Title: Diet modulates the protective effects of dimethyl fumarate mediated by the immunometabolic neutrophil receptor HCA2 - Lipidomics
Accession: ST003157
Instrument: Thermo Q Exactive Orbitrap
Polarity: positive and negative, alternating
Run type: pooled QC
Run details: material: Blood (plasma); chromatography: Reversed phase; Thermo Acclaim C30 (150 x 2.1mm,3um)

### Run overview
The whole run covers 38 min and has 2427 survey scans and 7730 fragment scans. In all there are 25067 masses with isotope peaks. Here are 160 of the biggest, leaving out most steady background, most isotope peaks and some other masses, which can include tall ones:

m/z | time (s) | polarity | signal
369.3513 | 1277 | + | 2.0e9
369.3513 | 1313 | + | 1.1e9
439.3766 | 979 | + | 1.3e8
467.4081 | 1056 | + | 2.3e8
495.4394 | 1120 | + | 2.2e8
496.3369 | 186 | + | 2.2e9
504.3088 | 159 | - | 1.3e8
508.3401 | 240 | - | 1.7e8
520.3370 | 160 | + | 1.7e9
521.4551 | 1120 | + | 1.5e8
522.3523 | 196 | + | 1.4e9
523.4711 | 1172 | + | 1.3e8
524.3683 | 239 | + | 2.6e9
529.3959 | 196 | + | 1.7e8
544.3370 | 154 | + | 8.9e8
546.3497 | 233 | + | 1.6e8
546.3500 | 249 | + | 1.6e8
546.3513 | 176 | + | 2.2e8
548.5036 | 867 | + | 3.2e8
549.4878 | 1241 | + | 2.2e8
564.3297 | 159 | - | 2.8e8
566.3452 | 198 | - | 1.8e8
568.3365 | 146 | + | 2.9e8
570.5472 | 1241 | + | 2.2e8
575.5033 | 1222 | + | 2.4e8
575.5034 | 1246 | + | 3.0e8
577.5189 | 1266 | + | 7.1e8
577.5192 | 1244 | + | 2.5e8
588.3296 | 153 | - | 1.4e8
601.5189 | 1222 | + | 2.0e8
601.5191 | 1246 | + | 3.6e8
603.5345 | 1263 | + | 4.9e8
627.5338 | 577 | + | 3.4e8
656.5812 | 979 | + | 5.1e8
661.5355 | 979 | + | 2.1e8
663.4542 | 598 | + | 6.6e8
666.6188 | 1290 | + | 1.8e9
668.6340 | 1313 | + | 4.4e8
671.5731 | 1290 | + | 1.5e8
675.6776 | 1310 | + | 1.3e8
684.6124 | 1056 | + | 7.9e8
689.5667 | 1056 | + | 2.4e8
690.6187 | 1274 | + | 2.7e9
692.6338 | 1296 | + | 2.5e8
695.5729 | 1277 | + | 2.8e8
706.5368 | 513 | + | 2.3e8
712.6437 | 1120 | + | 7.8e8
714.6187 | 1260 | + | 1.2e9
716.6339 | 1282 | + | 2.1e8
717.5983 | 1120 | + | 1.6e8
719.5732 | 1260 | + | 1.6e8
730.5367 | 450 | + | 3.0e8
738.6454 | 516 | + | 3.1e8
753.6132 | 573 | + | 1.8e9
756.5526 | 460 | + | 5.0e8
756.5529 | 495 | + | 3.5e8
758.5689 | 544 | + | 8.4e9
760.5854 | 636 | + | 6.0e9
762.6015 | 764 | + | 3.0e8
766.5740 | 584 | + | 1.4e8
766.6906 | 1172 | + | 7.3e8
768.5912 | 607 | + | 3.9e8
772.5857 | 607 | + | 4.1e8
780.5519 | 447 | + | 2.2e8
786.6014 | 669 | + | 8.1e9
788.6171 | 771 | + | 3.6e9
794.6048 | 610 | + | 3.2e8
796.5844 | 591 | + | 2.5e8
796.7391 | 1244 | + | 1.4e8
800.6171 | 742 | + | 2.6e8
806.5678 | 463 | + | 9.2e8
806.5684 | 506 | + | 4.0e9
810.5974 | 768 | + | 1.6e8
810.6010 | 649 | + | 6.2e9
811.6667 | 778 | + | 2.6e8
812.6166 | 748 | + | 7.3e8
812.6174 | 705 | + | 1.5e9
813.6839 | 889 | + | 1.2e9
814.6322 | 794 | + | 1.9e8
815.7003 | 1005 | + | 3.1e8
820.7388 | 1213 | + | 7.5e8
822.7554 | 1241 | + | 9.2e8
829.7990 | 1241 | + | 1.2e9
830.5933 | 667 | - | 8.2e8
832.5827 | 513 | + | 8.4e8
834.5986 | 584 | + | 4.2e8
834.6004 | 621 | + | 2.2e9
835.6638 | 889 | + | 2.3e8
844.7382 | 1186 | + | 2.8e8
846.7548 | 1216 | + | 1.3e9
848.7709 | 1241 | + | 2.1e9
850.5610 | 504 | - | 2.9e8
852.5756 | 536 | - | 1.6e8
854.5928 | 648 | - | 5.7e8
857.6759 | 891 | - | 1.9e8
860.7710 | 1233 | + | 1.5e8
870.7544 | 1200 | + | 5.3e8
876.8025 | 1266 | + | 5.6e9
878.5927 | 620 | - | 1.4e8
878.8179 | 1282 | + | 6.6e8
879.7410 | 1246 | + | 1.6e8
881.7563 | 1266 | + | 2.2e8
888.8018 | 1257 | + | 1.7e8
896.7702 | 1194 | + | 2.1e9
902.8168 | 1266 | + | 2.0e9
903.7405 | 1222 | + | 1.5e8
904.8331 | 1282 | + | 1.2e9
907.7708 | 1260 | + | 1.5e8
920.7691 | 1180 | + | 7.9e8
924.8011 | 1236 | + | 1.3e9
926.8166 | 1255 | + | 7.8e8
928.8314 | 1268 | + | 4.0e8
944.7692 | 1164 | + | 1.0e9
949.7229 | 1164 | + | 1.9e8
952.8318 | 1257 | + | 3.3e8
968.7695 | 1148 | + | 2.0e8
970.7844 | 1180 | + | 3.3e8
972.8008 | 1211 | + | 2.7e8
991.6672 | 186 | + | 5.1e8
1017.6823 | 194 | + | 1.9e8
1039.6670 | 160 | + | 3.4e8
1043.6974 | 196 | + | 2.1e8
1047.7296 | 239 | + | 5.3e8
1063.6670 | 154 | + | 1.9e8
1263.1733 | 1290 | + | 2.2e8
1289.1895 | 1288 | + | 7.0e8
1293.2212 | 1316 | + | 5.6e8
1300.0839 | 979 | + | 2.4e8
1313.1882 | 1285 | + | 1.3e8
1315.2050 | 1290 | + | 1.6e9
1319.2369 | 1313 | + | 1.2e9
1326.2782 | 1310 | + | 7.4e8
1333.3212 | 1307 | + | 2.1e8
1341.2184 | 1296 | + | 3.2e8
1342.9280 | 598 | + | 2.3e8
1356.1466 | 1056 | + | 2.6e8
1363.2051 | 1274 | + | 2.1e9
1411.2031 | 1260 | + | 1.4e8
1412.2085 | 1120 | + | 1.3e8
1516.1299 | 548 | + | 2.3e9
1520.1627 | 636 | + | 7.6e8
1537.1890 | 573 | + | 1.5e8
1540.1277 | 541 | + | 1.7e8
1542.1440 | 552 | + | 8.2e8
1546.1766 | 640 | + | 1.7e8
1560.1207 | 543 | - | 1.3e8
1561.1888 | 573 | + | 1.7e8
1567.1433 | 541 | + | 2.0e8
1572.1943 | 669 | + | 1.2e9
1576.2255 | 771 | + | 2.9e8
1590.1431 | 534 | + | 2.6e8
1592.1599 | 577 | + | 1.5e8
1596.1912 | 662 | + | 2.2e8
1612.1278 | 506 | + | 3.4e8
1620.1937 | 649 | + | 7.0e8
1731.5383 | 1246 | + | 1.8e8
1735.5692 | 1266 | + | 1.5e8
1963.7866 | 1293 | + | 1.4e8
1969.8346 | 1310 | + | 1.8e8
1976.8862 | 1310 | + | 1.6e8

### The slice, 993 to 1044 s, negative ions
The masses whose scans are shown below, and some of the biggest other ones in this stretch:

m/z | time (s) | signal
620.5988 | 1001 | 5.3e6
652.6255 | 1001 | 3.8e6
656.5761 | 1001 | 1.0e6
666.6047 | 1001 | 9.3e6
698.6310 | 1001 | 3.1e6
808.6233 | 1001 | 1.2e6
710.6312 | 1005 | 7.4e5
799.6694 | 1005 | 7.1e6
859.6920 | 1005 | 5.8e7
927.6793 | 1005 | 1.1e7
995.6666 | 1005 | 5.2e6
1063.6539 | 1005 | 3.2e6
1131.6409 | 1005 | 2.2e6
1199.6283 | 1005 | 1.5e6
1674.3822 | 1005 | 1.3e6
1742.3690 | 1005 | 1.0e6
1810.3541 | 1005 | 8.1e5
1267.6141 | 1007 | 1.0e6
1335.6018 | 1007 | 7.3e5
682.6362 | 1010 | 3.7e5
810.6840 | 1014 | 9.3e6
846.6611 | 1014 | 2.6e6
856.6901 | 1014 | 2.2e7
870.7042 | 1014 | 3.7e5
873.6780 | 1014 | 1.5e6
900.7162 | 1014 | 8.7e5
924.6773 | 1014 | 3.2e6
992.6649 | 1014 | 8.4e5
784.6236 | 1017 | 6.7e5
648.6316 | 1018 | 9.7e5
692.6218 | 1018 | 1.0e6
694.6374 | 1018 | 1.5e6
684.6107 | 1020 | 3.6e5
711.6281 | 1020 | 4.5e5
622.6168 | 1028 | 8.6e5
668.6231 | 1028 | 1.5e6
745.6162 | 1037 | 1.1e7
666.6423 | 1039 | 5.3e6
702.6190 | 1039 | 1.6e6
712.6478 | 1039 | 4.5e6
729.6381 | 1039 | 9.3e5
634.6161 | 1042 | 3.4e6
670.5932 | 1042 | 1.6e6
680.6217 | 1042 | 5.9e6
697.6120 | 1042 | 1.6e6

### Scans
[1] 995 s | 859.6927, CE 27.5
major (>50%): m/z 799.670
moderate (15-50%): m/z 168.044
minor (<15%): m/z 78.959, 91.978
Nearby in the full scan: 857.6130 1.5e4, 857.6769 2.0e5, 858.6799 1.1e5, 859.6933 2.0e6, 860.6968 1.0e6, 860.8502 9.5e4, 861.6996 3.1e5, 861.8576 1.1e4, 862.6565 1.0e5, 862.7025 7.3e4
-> Fragments are those of a sphingomyelin. Mass fits SM 42:1;O2, C47H95N2O6P, as [M+HCOO]-.
Annotated peaks: 799.670 = C46H92N2O6P- (loss of C2H4O2) | 168.044 = C4H11NO4P- | 78.959 = O3P-

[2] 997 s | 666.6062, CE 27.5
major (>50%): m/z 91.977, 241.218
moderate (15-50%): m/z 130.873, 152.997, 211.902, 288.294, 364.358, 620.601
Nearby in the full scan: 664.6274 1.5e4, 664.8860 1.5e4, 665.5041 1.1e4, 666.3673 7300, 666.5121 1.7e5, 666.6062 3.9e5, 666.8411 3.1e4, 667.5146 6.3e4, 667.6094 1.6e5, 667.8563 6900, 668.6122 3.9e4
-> The ion is C41H80NO5-. (p = 0.94). Class: Sphingolipids. Another ion of the same compound would help confirm this.
Annotated peaks: 620.601 = C40H78NO3- (loss of CH2O2) | 364.358 = C24H46NO- | 288.294 = C17H38NO2- | 241.218 = C15H29O2-

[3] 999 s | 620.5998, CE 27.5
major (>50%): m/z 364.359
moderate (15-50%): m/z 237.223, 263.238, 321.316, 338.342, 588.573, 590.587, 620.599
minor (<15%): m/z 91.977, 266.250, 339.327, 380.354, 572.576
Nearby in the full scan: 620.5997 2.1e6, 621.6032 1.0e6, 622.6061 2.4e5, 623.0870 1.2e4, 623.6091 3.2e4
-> Elutes with scan 2, and together they fit one molecule, C40H79NO3, as [M+HCOO]- there and [M-H]- here. C40H79NO3, [M-H]-: Cer 40:1;O2 or an isomer (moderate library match). Class: ceramide.
Annotated peaks: 620.599 = C40H78NO3- (precursor) | 590.587 = C39H76NO2- (loss of CH2O) | 588.573 = C39H74NO2- (loss of CH4O) | 572.576 = C39H74NO- (loss of CH4O2) | 380.354 = C24H46NO2- | 364.359 = C24H46NO- | 339.327 = C22H43O2- | 338.342 = C22H44NO- | 321.316 = C22H41O- | 263.238 = C18H31O- | 237.223 = C16H29O-

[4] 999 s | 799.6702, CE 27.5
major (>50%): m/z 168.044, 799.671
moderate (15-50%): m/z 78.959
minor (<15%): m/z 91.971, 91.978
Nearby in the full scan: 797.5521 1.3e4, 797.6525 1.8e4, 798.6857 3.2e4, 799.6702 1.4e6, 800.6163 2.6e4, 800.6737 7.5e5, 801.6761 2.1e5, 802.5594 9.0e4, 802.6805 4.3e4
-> Comes out with scan 1, which has this ion among its fragments, so it may be a piece formed before the scan. Without that clue: Likely formula C46H93N2O6P ([M-H]-, ion C46H92N2O6P-). (p = 0.82).
Annotated peaks: 799.671 = C46H92N2O6P- (precursor) | 168.044 = C4H11NO4P- | 78.959 = O3P-

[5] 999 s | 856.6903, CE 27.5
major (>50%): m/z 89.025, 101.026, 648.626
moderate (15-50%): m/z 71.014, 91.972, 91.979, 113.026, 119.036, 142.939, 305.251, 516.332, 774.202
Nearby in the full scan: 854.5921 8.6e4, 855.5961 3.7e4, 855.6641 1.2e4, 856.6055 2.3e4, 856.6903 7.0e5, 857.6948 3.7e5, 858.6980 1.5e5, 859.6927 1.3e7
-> Tentative composition C49H94NO10-. This scan alone may not settle the call. (p = 0.70).
Annotated peaks: 305.251 = C20H33O2- | 119.036 = C4H7O4- | 101.026 = C4H5O3- | 89.025 = C3H5O3- | 71.014 = C3H3O2-

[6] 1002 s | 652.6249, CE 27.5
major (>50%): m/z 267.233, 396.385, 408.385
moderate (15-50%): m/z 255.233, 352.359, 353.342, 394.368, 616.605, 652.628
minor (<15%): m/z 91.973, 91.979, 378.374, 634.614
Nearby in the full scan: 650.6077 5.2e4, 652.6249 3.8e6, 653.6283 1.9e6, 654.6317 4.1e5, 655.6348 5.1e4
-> The ion is C41H82NO4-. (p = 0.98). Class: Sphingolipids.
Annotated peaks: 652.628 = C41H82NO4- (precursor) | 634.614 = C41H80NO3- (loss of H2O) | 616.605 = C41H78NO2- (loss of 2 H2O) | 408.385 = C26H50NO2- | 396.385 = C25H50NO2- | 394.368 = C25H48NO2- | 378.374 = C25H48NO- | 353.342 = C23H45O2- | 352.359 = C23H46NO- | 267.233 = C17H31O2- | 255.233 = C16H31O2-

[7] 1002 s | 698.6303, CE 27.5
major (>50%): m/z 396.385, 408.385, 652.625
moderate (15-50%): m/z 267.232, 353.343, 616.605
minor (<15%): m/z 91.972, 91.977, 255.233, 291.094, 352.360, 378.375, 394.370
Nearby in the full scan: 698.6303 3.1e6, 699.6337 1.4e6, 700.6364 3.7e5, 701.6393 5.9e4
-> The ion is C42H84NO6-. (p = 1.00). Class: Sphingolipids.
Annotated peaks: 652.625 = C41H82NO4- (loss of CH2O2) | 616.605 = C41H78NO2- | 408.385 = C26H50NO2- | 396.385 = C25H50NO2- | 394.370 = C25H48NO2- | 378.375 = C25H48NO- | 353.343 = C23H45O2- | 352.360 = C23H46NO- | 267.232 = C17H31O2- | 255.233 = C16H31O2-

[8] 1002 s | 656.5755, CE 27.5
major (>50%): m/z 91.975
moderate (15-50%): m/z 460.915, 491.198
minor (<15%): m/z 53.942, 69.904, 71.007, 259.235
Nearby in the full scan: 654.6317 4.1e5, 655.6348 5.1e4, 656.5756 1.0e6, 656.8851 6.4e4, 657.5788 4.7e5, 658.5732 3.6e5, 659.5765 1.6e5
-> Comes out with scan 3, and the two masses fit one molecule, C40H79NO3, as [M-H]- there and [M+Cl]- here. From this scan alone: Reads as inorganic or metal-containing ion. (p = 0.65)

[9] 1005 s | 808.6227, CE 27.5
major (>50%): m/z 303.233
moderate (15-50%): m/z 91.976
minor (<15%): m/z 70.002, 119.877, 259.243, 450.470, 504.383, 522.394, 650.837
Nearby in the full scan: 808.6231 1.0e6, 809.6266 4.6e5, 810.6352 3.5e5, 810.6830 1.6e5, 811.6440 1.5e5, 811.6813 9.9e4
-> A weak lead: PE O-42:4, C47H88NO7P, [M-H]-. (p = 0.51).
Annotated peaks: 522.394 = C27H57NO6P- | 504.383 = C27H55NO5P- | 450.470 = C30H60NO- | 303.233 = C20H31O2- | 259.243 = C19H31-

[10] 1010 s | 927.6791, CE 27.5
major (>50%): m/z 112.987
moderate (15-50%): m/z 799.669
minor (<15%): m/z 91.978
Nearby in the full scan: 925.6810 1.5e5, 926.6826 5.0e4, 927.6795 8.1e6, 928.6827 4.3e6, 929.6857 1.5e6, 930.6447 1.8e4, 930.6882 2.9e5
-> This mass peaks at the same time as that of scan 1, and the two masses fit one molecule, C47H95N2O6P, as [M+HCOO]- there and [M+HCOO+HCOONa]- here. The ion is then C49H97N2NaO10P-.

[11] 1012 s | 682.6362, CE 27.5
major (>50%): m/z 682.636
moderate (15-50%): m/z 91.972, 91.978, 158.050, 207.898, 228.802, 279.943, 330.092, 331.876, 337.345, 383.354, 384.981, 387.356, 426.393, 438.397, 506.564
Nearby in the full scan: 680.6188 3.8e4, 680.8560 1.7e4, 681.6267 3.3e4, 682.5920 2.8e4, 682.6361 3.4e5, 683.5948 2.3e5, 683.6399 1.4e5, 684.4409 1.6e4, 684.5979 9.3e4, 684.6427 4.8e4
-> A weak lead: Cer 42:0;O4, C42H85NO5, [M-H]-.

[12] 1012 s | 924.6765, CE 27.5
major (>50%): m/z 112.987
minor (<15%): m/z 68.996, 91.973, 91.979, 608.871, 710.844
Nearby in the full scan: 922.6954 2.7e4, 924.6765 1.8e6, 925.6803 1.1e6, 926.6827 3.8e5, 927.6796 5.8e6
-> This mass peaks at the same time as that of scan 5, and together they fit one molecule, C48H93NO8, as [M+HCOO]- there and [M+HCOO+HCOONa]- here. Without that clue: A weak lead: HexCer 43:1;O4, C49H95NO10, [M-H+HCOONa]-. Another ion of the same compound would help confirm this. (p = 0.66).
Annotated peaks: 68.996 = CH2NaO2-

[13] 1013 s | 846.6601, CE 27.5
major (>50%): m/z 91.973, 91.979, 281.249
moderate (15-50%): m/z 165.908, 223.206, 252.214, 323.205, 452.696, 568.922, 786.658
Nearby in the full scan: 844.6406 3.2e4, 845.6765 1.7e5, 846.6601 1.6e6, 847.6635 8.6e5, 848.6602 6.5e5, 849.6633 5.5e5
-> This mass peaks at the same time as that of scan 5, and together they fit one molecule, C48H93NO8, as [M+HCOO]- there and [M+Cl]- here. From this scan alone: Tentative composition C47H93NO9P-. Some main peaks are unassigned, so the spectrum may be mixed.

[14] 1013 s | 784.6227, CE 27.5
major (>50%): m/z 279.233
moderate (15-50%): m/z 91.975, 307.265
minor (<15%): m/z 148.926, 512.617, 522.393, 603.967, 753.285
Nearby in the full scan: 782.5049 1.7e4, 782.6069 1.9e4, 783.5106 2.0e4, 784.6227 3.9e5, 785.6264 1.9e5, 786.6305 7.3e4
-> Probably PE O-40:2, C45H88NO7P, as [M-H]-. (p = 0.82).
Annotated peaks: 522.393 = C27H57NO6P- | 307.265 = C20H35O2- | 279.233 = C18H31O2-

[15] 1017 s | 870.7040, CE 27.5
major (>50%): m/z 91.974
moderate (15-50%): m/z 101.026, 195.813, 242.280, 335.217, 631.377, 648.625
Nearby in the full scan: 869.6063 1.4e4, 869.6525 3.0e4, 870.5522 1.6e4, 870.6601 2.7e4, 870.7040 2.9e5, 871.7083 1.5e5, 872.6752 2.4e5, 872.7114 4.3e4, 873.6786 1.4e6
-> Tentative composition C50H96NO10-.

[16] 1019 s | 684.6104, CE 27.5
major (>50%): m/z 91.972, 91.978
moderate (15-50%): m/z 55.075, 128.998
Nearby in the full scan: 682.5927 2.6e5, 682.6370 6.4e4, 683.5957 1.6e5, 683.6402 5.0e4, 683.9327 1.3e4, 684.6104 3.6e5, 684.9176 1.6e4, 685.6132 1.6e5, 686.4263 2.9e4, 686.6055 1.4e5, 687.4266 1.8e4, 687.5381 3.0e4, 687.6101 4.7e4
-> Tentative composition C42H83ClNO3-. Another ion of the same compound would help confirm this. Some main peaks are unassigned, so the spectrum may be mixed.

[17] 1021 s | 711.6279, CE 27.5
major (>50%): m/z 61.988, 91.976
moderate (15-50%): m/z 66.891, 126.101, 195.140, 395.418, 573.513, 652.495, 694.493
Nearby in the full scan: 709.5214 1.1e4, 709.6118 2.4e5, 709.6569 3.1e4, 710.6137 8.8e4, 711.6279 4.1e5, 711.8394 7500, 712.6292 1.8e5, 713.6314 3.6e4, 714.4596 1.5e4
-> Comes out with scan 16, and together they fit one molecule, C42H83NO3, as [M+Cl]- there and [M+NO3]- here. Without that clue: Candidate ion formulas, none certain: C42H83N2O6-, score 0.10.

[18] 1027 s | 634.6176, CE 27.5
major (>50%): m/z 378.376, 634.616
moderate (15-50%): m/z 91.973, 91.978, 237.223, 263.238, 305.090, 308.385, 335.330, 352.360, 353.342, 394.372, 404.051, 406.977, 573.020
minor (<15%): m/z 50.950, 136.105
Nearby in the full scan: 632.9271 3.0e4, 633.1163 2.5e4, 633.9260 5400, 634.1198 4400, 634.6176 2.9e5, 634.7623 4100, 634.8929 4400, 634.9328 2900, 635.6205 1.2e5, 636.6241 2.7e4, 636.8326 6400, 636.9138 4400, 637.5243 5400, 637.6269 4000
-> Probably Cer 41:1;O2, C41H81NO3, as [M-H]-. This scan alone may not settle the call. (p = 0.80).
Annotated peaks: 634.616 = C41H80NO3- (precursor) | 394.372 = C25H48NO2- | 378.376 = C25H48NO- | 353.342 = C23H45O2- | 352.360 = C23H46NO- | 263.238 = C18H31O- | 237.223 = C16H29O-

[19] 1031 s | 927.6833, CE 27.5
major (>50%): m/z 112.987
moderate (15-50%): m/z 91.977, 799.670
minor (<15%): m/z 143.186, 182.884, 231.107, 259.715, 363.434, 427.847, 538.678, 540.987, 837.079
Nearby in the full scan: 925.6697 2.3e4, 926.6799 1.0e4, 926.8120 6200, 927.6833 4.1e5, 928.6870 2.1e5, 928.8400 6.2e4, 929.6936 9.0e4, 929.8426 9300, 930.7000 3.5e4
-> This mass peaks at the same time as that of scan 1, and together they fit one molecule, C47H95N2O6P, as [M+HCOO]- there and [M+HCOO+HCOONa]- here. That would make the ion C49H97N2NaO10P-.

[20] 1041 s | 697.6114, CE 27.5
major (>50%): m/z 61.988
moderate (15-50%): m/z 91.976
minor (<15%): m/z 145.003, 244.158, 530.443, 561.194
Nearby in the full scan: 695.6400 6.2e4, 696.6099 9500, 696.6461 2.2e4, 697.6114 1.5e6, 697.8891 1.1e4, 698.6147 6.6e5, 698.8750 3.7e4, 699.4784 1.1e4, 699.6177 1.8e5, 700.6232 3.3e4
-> This mass peaks at the same time as that of scan 18, and the two masses fit one molecule, C41H81NO3, as [M-H]- there and [M+NO3]- here. Going by this scan only: Candidate ion formulas, none certain: C41H81N2O6-, score 0.17.

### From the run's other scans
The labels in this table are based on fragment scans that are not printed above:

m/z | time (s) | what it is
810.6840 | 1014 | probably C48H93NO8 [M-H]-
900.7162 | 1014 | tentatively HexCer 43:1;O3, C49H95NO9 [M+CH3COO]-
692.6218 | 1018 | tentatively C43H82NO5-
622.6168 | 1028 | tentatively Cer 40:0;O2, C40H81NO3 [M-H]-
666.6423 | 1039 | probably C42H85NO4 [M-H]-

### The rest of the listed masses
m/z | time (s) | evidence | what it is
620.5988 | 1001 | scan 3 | tentatively Cer 40:1;O2 or an isomer, C40H79NO3 [M-H]-
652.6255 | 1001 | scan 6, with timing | C41H82NO4-, probably an in-source fragment of the molecule that gives 698.6310 (C42H84NO6-)
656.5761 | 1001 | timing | probably [M+Cl]- of the molecule that gives 620.5988 (tentatively Cer 40:1;O2 or an isomer)
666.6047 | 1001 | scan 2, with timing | probably [M+HCOO]- of the molecule that gives 620.5988 (tentatively Cer 40:1;O2 or an isomer)
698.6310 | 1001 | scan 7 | C42H84NO6-
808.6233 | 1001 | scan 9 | tentatively PE O-42:4, C47H88NO7P [M-H]-
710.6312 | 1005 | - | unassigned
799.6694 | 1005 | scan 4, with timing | C46H92N2O6P-, probably an in-source fragment of the molecule that gives 859.6920 (SM 42:1;O2)
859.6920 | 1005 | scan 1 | SM 42:1;O2, C47H95N2O6P [M+HCOO]-
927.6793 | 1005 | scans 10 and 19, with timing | probably [M+HCOO+HCOONa]- of the molecule that gives 859.6920 (SM 42:1;O2)
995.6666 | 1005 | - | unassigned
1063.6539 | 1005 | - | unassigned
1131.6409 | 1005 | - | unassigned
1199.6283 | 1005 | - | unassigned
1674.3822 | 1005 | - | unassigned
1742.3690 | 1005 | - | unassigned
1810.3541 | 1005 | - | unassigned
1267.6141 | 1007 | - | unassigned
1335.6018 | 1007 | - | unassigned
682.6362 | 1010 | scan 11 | tentatively Cer 42:0;O4, C42H85NO5 [M-H]-
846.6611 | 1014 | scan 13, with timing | tentatively C47H93NO9P- (the spectrum may be mixed), though it may just be [M+Cl]- of the molecule that gives 810.6840 (C48H93NO8)
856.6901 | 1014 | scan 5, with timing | probably [M-H]- of the molecule that gives 924.6773 (tentatively HexCer 43:1;O4)
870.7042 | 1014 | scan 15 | tentatively C50H96NO10-
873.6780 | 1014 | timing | probably [M+NO3]- of the molecule that gives 810.6840 (C48H93NO8)
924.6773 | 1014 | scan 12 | tentatively HexCer 43:1;O4, C49H95NO10 [M-H+HCOONa]-
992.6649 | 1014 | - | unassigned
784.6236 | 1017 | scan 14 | likely PE O-40:2, C45H88NO7P [M-H]-
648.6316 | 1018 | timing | probably [M-H]- of the molecule that gives 684.6107 (tentatively C42H83NO3)
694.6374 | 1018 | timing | probably [M+HCOO]- of the molecule that gives 684.6107 (tentatively C42H83NO3)
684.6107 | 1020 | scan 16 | tentatively C42H83ClNO3- (the spectrum may be mixed), which with 648.6316, 694.6374 and 711.6281 fits [M+Cl]- of C42H83NO3
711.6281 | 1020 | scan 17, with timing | probably [M+NO3]- of the molecule that gives 684.6107 (tentatively C42H83NO3)
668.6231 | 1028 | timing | probably [M+HCOO]- of the molecule that gives 622.6168 (tentatively Cer 40:0;O2)
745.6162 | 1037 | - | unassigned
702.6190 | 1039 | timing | probably [M+Cl]- of the molecule that gives 666.6423 (C42H85NO4)
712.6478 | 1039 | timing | probably [M+HCOO]- of the molecule that gives 666.6423 (C42H85NO4)
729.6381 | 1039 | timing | probably [M+NO3]- of the molecule that gives 666.6423 (C42H85NO4)
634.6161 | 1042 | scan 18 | likely Cer 41:1;O2, C41H81NO3 [M-H]-
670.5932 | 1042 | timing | probably [M+Cl]- of the molecule that gives 634.6161 (likely Cer 41:1;O2)
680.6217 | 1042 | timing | probably [M+HCOO]- of the molecule that gives 634.6161 (likely Cer 41:1;O2)
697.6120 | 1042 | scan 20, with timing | probably [M+NO3]- of the molecule that gives 634.6161 (likely Cer 41:1;O2)

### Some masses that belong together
- At 1001 s, 3 masses probably come from one molecule, tentatively Cer 40:1;O2 or an isomer (C40H79NO3): 620.5988 [M-H]-, 666.6047 [M+HCOO]- and 656.5761 [M+Cl]-.
- At 1005 s, 3 masses probably come from one molecule, SM 42:1;O2 (C47H95N2O6P): 859.6920 [M+HCOO]-, 927.6793 [M+HCOO+HCOONa]- and 799.6694 fragment.
- At 1014 s, 2 masses probably come from one molecule, tentatively HexCer 43:1;O4 (C49H95NO10): 924.6773 [M-H+HCOONa]- and 856.6901 [M-H]-.
- At 1014 s, 2 masses probably come from one molecule, C48H93NO8: 810.6840 [M-H]- and 873.6780 [M+NO3]-.
- At 1020 s, 4 masses probably come from one molecule, C42H83NO3: 684.6107 [M+Cl]-, 648.6316 [M-H]-, 694.6374 [M+HCOO]- and 711.6281 [M+NO3]-.
- At 1028 s, 2 masses probably come from one molecule, tentatively Cer 40:0;O2 (C40H81NO3): 622.6168 [M-H]- and 668.6231 [M+HCOO]-.
- At 1039 s, 4 masses probably come from one molecule, C42H85NO4: 666.6423 [M-H]-, 712.6478 [M+HCOO]-, 702.6190 [M+Cl]- and 729.6381 [M+NO3]-.
- At 1042 s, 4 masses probably come from one molecule, likely Cer 41:1;O2 (C41H81NO3): 634.6161 [M-H]-, 680.6217 [M+HCOO]-, 670.5932 [M+Cl]- and 697.6120 [M+NO3]-.